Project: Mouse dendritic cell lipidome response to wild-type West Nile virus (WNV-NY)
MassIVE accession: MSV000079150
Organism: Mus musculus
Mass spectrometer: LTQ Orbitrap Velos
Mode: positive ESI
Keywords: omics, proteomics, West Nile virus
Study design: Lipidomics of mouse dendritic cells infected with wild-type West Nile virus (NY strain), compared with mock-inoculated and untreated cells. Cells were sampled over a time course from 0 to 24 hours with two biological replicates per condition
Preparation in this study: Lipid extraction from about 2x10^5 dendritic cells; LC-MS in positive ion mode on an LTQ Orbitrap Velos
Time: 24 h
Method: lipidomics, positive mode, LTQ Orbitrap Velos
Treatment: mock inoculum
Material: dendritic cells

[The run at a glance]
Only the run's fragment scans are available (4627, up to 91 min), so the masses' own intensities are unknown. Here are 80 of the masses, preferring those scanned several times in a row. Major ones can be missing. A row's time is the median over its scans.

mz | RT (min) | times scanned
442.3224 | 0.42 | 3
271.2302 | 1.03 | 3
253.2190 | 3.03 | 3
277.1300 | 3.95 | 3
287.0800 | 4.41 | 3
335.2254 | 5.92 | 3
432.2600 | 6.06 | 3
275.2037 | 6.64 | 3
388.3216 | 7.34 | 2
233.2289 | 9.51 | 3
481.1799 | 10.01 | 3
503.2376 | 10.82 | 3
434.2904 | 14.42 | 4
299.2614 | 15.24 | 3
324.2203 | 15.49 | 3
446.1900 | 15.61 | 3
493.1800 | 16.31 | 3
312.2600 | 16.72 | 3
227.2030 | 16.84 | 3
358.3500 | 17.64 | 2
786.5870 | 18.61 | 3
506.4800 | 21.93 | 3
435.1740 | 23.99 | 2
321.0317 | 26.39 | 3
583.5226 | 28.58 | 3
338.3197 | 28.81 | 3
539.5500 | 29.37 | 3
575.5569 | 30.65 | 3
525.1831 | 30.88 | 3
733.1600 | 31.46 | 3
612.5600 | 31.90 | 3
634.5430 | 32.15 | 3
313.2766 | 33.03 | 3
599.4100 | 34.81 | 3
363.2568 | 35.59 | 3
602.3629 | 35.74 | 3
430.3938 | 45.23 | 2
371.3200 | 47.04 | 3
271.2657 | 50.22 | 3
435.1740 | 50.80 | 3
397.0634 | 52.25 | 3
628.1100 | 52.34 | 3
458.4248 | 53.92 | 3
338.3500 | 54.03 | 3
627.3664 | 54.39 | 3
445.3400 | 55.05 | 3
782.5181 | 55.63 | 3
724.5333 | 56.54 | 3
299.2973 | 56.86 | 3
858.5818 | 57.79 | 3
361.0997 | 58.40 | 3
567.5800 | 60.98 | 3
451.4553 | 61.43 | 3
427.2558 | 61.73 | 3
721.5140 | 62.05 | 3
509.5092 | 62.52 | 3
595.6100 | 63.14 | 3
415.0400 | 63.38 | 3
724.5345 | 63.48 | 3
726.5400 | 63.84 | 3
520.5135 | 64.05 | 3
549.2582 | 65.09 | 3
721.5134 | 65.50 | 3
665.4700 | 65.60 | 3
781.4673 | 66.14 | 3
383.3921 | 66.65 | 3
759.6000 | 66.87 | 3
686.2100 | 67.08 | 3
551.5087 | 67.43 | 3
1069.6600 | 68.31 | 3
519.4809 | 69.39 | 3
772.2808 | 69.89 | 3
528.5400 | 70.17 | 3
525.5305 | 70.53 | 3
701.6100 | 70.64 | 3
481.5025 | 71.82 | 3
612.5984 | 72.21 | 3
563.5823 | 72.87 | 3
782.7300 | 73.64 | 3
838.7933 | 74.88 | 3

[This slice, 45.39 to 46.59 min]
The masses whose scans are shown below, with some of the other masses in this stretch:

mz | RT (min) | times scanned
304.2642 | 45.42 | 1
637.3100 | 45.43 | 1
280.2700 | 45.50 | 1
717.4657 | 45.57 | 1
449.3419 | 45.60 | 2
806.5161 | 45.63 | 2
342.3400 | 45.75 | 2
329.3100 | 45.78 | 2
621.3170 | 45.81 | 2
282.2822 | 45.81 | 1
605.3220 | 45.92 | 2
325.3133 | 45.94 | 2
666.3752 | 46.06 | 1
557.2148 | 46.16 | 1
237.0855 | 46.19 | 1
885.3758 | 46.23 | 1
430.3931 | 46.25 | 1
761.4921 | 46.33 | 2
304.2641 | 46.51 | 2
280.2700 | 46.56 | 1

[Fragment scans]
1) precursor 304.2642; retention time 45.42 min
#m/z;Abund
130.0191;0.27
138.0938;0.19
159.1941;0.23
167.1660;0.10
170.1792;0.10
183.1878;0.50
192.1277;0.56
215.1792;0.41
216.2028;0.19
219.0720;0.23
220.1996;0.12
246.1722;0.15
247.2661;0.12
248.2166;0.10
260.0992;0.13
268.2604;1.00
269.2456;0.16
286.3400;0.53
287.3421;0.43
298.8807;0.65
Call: Ion formula C18H35NNaO+; adduct and structure open. Another ion of the same compound would help confirm this.

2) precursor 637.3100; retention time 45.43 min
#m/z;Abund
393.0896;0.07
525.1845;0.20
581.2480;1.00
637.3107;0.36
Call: Precursor loses C4H8 to 581.2480. Tentative formulas, best first: C33H49O10S+, score 0.25. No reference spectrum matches.

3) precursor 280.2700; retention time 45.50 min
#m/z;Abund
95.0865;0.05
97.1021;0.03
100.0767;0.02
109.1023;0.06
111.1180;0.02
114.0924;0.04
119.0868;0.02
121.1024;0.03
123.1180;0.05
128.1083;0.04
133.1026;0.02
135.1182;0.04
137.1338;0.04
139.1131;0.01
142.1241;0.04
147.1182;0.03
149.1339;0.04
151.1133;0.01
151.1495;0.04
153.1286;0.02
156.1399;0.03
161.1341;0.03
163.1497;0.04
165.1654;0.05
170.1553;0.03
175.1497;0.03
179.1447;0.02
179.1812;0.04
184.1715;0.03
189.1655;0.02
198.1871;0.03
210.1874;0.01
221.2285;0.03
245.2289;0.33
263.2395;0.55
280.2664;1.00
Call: No formula scored well. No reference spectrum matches.

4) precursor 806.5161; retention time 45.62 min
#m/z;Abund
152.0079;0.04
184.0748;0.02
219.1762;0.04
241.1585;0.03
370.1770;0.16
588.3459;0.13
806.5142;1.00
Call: [M+Na]+ of C48H69N3O6; a weak lead is CC(C)Cc1cc(Cn2c(=O)n(Cc3cc(CC(C)C)c(O)c(C(C)(C)C)c3)c(=O)n(Cc3cc(CC(C)C)c(O)c(C(C)(C)C)c3)c2=O)cc(C(C)(C)C)c1O or something close to it. Estimated probability 0.51. Class: Benzene and substituted derivatives.
Fragment ions:
806.5142 = C48H69N3NaO6+ (precursor)
588.3459 = C33H47N3NaO5+
370.1770 = C18H25N3NaO4+
241.1585 = C15H22NaO+
219.1762 = C15H23O+
184.0748 = C10H11NNaO+
152.0079 = C3H3N3NaO3+

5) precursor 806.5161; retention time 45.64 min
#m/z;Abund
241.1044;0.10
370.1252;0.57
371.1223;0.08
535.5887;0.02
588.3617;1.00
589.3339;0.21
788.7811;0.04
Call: Likely formula C48H69N3O6 ([M+Na]+, ion C48H69N3NaO6+). Estimated probability 0.75. Class: Benzene and substituted derivatives. This scan alone may not settle the call.
Fragment ions:
588.3617 = C37H47N3NaO2+
371.1223 = C26H15N2O+
370.1252 = C27H16NO+

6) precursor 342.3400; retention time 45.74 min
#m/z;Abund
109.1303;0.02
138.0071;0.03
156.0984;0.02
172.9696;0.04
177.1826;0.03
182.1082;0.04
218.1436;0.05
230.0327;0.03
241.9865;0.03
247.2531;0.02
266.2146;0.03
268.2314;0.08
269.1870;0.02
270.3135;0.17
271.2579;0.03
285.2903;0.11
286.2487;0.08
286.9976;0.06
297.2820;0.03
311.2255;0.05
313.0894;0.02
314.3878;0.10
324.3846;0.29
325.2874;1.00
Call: Best ion formula, uncertain: C21H44NO2+. Much of the strong signal is not assigned to this ion.

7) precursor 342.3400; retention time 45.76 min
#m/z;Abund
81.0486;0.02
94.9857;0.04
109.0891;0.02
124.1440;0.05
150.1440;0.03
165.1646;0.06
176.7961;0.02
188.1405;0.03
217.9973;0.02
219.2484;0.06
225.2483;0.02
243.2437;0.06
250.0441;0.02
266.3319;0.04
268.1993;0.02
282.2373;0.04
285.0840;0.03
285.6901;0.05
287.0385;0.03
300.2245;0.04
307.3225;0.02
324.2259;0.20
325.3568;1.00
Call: Best ion formula, uncertain: C21H44NO2+. Much of the strong signal is not assigned to this ion.

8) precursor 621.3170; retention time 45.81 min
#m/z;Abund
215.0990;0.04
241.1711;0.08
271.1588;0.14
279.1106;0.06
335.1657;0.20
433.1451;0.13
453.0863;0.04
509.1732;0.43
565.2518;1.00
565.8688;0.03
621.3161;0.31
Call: Likely formula C33H50O7P2 ([M+H]+, ion C33H51O7P2+). Estimated probability 0.89. Class: Benzene and substituted derivatives. This scan alone may not settle the call.
Fragment ions:
621.3161 = C33H51O7P2+ (precursor)
565.2518 = C29H43O7P2+ loss of C4H8
Ranked candidates for C33H50O7P2 [M+H]+:
CC(C)(C)c1ccc(OP2OCC3(CO2)COP(=O)(Oc2ccc(C(C)(C)C)cc2C(C)(C)C)OC3)c(C(C)(C)C)c1: 0.29
CC(C)(C)c1ccc(OP2(=O)OCC3(CO2)COP(=O)(c2ccc(C(C)(C)C)cc2C(C)(C)C)OC3)c(C(C)(C)C)c1 (in silico): 0.03
other: 0.68

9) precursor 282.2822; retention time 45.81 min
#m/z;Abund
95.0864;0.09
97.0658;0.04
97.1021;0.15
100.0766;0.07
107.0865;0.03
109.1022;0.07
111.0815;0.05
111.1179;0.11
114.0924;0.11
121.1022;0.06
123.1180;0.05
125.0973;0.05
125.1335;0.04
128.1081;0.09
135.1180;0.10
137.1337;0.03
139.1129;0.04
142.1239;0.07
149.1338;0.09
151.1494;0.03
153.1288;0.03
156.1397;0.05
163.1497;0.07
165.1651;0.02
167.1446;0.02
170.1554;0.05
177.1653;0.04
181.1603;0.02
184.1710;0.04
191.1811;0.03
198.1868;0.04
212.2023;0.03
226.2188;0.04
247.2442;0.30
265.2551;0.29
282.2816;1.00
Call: A weak lead: FA 18:1 amide, C18H35NO, [M+H]+. Estimated probability 0.53.
Fragment ions:
282.2816 = C18H36NO+ (precursor)
265.2551 = C18H33O+ loss of NH3
247.2442 = C18H31+ loss of H2O + NH3
226.2188 = C14H28NO+ loss of C4H8
212.2023 = C13H26NO+ loss of C5H10
198.1868 = C12H24NO+ loss of C6H12
184.1710 = C11H22NO+ loss of C7H14
181.1603 = C12H21O+
170.1554 = C10H20NO+
167.1446 = C11H19O+
165.1651 = C12H21+
156.1397 = C9H18NO+
153.1288 = C10H17O+
151.1494 = C11H19+
149.1338 = C11H17+
142.1239 = C8H16NO+
139.1129 = C9H15O+
137.1337 = C10H17+
135.1180 = C10H15+
128.1081 = C7H14NO+
125.1335 = C9H17+
125.0973 = C8H13O+
123.1180 = C9H15+
121.1022 = C9H13+
114.0924 = C6H12NO+
111.1179 = C8H15+
111.0815 = C7H11O+
109.1022 = C8H13+
107.0865 = C8H11+
100.0766 = C5H10NO+
97.1021 = C7H13+
97.0658 = C6H9O+
95.0864 = C7H11+

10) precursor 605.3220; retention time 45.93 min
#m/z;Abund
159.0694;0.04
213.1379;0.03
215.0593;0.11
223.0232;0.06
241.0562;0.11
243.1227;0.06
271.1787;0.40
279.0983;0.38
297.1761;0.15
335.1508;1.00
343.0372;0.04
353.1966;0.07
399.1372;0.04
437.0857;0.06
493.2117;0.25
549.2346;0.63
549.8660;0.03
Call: Ion formula C33H51O6P2+; adduct and structure open. This scan alone may not settle the call.

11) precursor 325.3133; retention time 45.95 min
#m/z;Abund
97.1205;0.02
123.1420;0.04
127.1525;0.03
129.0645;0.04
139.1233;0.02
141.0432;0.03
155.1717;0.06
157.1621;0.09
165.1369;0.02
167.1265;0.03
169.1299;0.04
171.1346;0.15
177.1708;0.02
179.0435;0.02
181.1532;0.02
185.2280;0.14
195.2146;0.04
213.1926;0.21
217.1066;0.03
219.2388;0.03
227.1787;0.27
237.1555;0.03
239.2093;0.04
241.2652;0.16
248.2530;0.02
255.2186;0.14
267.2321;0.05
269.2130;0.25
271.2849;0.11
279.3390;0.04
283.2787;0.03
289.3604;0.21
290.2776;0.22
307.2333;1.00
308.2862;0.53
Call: Ion formula C21H41O2+; adduct and structure open. This scan alone may not settle the call. Much of the strong signal is not assigned to this ion.

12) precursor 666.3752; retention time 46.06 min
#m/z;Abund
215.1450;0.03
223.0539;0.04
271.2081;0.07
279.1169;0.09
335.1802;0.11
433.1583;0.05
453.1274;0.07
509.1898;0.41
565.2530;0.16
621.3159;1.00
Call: Precursor loses C2H7N to 621.3159. Tentative formulas, best first: C35H58NO7P2+, score 0.23. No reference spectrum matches.

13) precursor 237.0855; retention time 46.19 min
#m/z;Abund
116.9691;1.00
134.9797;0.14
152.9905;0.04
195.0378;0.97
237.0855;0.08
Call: Likely calcium adduct ion: CaC8H21O3S+. Estimated probability 0.93.

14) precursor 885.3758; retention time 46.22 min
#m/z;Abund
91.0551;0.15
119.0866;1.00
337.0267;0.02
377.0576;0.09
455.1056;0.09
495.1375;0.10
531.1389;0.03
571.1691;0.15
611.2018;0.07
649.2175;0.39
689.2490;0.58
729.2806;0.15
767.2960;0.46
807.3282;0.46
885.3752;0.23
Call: Likely formula C53H58O8P2 ([M+H]+, ion C53H59O8P2+). Estimated probability 0.74.
Fragment ions:
885.3752 = C53H59O8P2+ (precursor)
807.3282 = C47H53O8P2+ loss of C6H6
767.2960 = C44H49O8P2+
729.2806 = C41H47O8P2+
689.2490 = C38H43O8P2+
649.2175 = C35H39O8P2+
611.2018 = C32H37O8P2+
571.1691 = C29H33O8P2+
495.1375 = C23H29O8P2+
455.1056 = C20H25O8P2+
377.0576 = C14H19O8P2+
119.0866 = C9H11+
91.0551 = C7H7+
Ranked candidates for C53H58O8P2 [M+H]+:
CC(C)(c1ccccc1)c1ccc(OP2(=O)OCC3(CO2)COP(=O)(Oc2ccc(C(C)(C)c4ccccc4)cc2C(C)(C)c2ccccc2)OC3)c(C(C)(C)c2ccccc2)c1: 0.54
other: 0.46

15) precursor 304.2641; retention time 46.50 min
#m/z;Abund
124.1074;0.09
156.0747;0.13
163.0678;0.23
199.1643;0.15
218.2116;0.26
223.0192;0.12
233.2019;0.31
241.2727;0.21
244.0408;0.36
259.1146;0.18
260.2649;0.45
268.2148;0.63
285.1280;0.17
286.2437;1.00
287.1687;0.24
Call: Ion formula C18H35NNaO+; adduct and structure open. Another ion of the same compound would help confirm this.

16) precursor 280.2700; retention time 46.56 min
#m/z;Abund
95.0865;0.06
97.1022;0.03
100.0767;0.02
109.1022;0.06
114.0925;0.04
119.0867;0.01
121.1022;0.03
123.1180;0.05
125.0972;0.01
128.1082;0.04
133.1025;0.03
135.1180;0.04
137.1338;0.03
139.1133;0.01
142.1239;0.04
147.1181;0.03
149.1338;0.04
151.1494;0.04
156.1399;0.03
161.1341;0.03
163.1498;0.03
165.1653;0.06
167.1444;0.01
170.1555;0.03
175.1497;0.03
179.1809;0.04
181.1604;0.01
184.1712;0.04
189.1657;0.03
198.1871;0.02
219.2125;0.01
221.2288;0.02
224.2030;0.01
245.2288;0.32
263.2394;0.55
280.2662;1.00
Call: No formula scored well. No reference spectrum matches.

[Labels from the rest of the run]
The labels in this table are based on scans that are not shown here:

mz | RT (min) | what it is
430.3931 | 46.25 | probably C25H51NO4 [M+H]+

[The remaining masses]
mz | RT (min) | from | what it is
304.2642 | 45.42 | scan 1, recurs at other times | probably C18H35NNaO+ (perhaps background, or a peak's tail)
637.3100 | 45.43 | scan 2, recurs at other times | no label (perhaps background, or a peak's tail)
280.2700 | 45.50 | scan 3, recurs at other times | no label (perhaps background, or a peak's tail)
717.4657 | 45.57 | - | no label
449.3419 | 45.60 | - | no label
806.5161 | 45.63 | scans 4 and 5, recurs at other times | tentatively CC(C)Cc1cc(Cn2c(=O)n(Cc3cc(CC(C)C)c(O)c(C(C)(C)C)c3)c(=O)n(Cc3cc(CC(C)C)c(O)c(C(C)(C)C)c3)c2=O)cc(C(C)(C)C)c1O or an isomer, C48H69N3O6 [M+Na]+, usually a lab contaminant (perhaps background, or a peak's tail)
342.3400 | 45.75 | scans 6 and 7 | tentatively C21H44NO2+ (the spectrum may be mixed)
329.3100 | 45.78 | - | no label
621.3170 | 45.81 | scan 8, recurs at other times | probably C33H50O7P2 [M+H]+ (perhaps background, or a peak's tail)
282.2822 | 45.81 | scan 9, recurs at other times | tentatively FA 18:1 amide, C18H35NO [M+H]+, usually a lab contaminant (perhaps background, or a peak's tail)
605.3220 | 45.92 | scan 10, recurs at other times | probably C33H51O6P2+ (perhaps background, or a peak's tail)
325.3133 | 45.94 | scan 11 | probably C21H41O2+ (the spectrum may be mixed)
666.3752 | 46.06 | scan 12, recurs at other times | no label (perhaps background, or a peak's tail)
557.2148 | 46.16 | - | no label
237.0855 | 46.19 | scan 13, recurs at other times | probably a calcium adduct ion (perhaps background, or a peak's tail)
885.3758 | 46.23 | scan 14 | probably C53H58O8P2 [M+H]+
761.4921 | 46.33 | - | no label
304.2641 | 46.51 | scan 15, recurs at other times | probably C18H35NNaO+ (perhaps background, or a peak's tail)
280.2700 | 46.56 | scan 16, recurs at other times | no label (perhaps background, or a peak's tail)